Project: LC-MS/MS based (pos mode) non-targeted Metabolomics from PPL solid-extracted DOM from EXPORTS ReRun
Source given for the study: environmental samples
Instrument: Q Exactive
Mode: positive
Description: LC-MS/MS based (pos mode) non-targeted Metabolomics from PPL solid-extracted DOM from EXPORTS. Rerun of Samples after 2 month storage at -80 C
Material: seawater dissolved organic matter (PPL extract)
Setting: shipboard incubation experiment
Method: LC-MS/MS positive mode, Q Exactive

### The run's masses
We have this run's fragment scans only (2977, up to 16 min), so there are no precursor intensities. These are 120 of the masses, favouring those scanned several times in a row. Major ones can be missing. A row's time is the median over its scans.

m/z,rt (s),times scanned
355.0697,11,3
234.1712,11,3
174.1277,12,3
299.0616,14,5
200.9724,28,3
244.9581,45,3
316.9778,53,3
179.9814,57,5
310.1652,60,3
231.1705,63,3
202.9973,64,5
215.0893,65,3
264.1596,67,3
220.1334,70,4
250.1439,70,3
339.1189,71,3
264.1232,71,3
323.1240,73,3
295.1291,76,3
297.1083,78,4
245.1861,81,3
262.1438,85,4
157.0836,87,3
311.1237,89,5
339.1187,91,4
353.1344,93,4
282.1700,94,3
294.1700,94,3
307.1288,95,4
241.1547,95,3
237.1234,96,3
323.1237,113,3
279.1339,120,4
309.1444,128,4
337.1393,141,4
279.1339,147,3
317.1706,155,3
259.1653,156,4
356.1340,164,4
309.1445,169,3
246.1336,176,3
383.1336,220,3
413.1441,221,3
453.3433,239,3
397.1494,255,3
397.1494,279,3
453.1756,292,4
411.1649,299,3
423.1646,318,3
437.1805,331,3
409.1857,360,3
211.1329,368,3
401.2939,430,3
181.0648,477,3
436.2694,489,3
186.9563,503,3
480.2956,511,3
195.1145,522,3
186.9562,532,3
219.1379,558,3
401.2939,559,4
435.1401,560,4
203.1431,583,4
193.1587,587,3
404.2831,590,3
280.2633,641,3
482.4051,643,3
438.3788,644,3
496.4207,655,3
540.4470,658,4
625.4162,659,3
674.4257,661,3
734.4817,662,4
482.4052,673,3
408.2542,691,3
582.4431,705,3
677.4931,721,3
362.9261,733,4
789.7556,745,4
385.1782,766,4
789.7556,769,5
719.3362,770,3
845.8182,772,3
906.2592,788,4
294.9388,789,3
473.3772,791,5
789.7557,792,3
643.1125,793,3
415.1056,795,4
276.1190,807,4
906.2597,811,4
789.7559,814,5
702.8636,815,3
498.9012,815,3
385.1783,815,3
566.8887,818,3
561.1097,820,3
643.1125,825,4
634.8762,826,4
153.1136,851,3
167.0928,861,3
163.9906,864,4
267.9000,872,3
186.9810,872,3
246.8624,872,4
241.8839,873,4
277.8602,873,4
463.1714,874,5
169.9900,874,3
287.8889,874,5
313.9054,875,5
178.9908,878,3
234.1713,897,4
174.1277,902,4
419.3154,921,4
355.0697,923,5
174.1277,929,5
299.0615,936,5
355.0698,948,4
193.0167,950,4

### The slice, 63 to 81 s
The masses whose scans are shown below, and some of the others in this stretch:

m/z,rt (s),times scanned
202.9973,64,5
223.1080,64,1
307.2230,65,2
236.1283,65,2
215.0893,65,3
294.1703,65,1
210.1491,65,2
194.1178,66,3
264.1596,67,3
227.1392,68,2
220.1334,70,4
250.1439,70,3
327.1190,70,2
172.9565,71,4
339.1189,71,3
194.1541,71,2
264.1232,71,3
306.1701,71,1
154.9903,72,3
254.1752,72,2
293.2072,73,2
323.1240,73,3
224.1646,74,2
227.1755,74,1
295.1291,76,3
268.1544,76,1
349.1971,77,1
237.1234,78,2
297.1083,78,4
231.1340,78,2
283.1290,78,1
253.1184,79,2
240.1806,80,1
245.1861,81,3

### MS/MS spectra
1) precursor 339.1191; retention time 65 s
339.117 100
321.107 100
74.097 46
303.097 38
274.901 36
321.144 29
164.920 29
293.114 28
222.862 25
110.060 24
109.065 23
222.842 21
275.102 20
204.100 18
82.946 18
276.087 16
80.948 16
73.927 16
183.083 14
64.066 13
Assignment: Best ion formula, uncertain: C15H19N2O7+. This scan alone may not settle the call.

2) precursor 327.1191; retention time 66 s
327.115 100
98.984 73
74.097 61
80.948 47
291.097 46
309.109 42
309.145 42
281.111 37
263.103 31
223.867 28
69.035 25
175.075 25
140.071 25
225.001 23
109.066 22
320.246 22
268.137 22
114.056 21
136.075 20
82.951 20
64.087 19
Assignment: Best ion formula, uncertain: C14H19N2O7+. This scan alone may not settle the call.

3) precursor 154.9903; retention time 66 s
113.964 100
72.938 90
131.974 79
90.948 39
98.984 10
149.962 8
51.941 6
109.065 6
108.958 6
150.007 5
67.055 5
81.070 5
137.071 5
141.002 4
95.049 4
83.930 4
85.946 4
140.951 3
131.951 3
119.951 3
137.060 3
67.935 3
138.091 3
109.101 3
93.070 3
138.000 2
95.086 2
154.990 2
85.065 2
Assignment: Likely inorganic or metal-containing ion.

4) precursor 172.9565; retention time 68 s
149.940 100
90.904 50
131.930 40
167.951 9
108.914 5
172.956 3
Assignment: Likely inorganic or metal-containing ion.

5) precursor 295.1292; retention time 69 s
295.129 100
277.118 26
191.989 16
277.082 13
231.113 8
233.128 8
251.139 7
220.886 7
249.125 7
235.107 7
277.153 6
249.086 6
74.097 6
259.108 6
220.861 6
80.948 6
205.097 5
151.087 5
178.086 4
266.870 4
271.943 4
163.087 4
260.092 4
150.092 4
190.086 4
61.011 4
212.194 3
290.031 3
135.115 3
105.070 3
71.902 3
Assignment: Best ion formula, uncertain: C14H19N2O5+.

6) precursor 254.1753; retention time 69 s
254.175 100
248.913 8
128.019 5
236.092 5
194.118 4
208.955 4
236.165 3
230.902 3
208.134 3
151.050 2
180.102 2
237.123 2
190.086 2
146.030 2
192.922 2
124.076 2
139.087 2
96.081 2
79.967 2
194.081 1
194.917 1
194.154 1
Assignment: Ion formula C14H24NO3+; adduct and structure open. This scan alone may not settle the call.

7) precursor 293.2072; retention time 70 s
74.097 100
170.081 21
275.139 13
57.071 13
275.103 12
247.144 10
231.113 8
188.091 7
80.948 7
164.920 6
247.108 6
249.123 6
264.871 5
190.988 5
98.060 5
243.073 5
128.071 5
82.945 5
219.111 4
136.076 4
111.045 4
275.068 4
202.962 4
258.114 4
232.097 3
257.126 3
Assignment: Best ion formula, uncertain: C13H29N2O5+. Another ion of the same compound would help confirm this.
Annotated peaks:
- 57.071: C4H9+
- 74.097: C4H12N+
- 98.060: C5H8NO+
- 128.071: C6H10NO2+
- 136.076: C8H10NO+

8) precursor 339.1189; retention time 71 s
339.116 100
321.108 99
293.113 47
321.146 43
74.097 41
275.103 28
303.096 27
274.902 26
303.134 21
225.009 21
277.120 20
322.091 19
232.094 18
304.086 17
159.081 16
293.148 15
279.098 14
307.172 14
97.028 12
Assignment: Ion C15H19N2O7+, likely [M+H]+ of C15H18N2O7; structure open.

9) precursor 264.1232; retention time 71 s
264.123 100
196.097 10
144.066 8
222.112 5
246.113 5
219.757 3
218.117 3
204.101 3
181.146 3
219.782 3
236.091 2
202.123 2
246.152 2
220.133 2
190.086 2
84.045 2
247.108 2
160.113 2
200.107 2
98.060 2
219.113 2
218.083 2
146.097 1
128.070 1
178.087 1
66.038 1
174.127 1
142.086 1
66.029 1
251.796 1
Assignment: Ion C14H18NO4+, likely [M+H]+ of C14H17NO4; structure open.
Annotated peaks:
- 84.045: C4H6NO+ (loss of C10H12O3)
- 98.060: C5H8NO+ (loss of C9H10O3)
- 128.070: C6H10NO2+ (loss of C8H8O2)
- 142.086: C7H12NO2+ (loss of C7H6O2)
- 144.066: C6H10NO3+ (loss of C8H8O)
- 146.097: C10H12N+ (loss of C4H6O4)
- 160.113: C11H14N+ (loss of C3H4O4)
- 178.087: C10H12NO2+ (loss of C4H6O2)
- 190.086: C11H12NO2+ (loss of C3H6O2)
- 196.097: C10H14NO3+ (loss of C4H4O)
- 200.107: C13H14NO+ (loss of CH2O2 + H2O)
- 202.123: C13H16NO+ (loss of CH2O3)
- 218.117: C13H16NO2+ (loss of CH2O2)
- 220.133: C13H18NO2+ (loss of CO2)
- 222.112: C12H16NO3+ (loss of C2H2O)
- 246.113: C14H16NO3+ (loss of H2O)
- 264.123: C14H18NO4+ precursor

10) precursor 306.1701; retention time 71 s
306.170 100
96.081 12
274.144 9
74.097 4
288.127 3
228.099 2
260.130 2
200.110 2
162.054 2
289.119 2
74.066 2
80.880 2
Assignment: Ion formula C17H24NO4+; adduct and structure open. This scan alone may not settle the call.
Annotated peaks:
- 74.097: C4H12N+
- 96.081: C6H10N+
- 260.130: C15H18NO3+ (loss of C2H6O)
- 274.144: C16H20NO3+ (loss of CH4O)
- 306.170: C17H24NO4+ precursor

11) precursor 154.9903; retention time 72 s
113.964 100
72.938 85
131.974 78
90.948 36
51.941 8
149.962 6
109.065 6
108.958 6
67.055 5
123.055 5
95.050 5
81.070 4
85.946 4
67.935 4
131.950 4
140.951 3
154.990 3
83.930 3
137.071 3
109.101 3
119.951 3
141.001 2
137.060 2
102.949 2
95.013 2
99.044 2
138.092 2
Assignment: Likely inorganic or metal-containing ion.

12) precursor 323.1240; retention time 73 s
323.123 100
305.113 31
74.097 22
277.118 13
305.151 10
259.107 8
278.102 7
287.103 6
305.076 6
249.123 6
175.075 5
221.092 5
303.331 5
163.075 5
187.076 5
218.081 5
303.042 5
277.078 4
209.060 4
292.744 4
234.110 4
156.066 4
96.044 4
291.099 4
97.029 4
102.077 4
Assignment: Ion C15H19N2O6+, likely [M+H]+ of C15H18N2O6; structure open.
Annotated peaks:
- 74.097: C4H12N+
- 96.044: C5H6NO+
- 97.029: C5H5O2+
- 156.066: C7H10NO3+ (loss of C8H9NO3)
- 163.075: C10H11O2+ (loss of C5H8N2O4)
- 175.075: C11H11O2+ (loss of C4H8N2O4)
- 187.076: C12H11O2+ (loss of C3H8N2O4)
- 209.060: C14H9O2+
- 218.081: C12H12NO3+ (loss of C3H7NO3)
- 221.092: C11H13N2O3+ (loss of C4H6O3)
- 277.118: C14H17N2O4+ (loss of CH2O2)
- 278.102: C14H16NO5+ (loss of CH3NO)
- 287.103: C15H15N2O4+ (loss of 2 H2O)
- 291.099: C14H15N2O5+ (loss of CH4O)
- 323.123: C15H19N2O6+ precursor

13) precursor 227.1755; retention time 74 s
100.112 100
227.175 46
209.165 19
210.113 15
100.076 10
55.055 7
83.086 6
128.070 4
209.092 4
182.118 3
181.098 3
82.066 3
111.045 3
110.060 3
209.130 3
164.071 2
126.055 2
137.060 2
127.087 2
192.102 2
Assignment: Ion formula C12H23N2O2+; adduct and structure open.
Structure candidates for C12H22N2O2 [M+H]+, most likely first:
- 1,8-diazacyclotetradecane-2,7-dione, O=C1CCCCC(=O)NCCCCCCN1 (0.27)
- other (0.73)
Annotated peaks:
- 55.055: C4H7+ (loss of C8H16N2O2)
- 83.086: C6H11+ (loss of C6H12N2O2)
- 100.076: C5H10NO+ (loss of C7H13NO)
- 100.112: C6H14N+ (loss of C6H9NO2)
- 209.165: C12H21N2O+ (loss of H2O)
- 227.175: C12H23N2O2+ precursor

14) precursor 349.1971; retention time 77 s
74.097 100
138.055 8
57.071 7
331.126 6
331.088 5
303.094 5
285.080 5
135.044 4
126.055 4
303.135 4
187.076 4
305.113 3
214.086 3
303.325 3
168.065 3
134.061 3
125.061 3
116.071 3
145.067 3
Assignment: By mass alone: 138.055 C7H8NO2+, 74.097 C4H12N+. Tentative formulas, best first: C15H29N2O7+, score 0.35. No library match.

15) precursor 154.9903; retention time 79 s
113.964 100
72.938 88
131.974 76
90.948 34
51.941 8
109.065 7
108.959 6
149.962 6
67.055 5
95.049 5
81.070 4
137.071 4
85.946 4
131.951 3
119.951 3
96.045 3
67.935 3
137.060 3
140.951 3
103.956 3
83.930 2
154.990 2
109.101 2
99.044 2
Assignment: Likely inorganic or metal-containing ion.

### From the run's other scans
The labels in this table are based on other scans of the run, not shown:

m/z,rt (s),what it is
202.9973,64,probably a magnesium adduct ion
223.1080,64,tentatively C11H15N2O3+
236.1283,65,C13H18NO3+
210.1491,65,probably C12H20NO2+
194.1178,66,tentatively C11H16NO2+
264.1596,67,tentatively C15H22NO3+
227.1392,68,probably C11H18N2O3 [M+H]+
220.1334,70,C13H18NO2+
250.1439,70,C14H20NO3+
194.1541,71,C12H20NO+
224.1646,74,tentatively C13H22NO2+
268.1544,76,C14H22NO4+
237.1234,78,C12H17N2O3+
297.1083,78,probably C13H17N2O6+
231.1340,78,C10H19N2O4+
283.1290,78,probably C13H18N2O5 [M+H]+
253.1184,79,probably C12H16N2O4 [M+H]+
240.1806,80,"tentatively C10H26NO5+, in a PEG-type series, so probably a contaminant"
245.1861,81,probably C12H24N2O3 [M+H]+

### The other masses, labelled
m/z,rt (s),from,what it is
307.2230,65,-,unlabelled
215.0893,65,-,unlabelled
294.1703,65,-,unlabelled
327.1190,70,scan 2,tentatively C14H19N2O7+
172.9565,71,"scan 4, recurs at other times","probably an inorganic or metal-containing ion (perhaps background, or a peak's tail)"
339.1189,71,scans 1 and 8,probably C15H18N2O7 [M+H]+
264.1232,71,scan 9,probably C14H17NO4 [M+H]+
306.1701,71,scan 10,probably C17H24NO4+
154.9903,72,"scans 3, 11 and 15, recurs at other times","probably an inorganic or metal-containing ion (perhaps background, or a peak's tail)"
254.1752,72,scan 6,probably C14H24NO3+
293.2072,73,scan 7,tentatively C13H29N2O5+
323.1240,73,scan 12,probably C15H18N2O6 [M+H]+
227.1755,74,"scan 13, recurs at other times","C12H23N2O2+ (perhaps background, or a peak's tail)"
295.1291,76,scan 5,tentatively C14H19N2O5+
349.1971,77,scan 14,unlabelled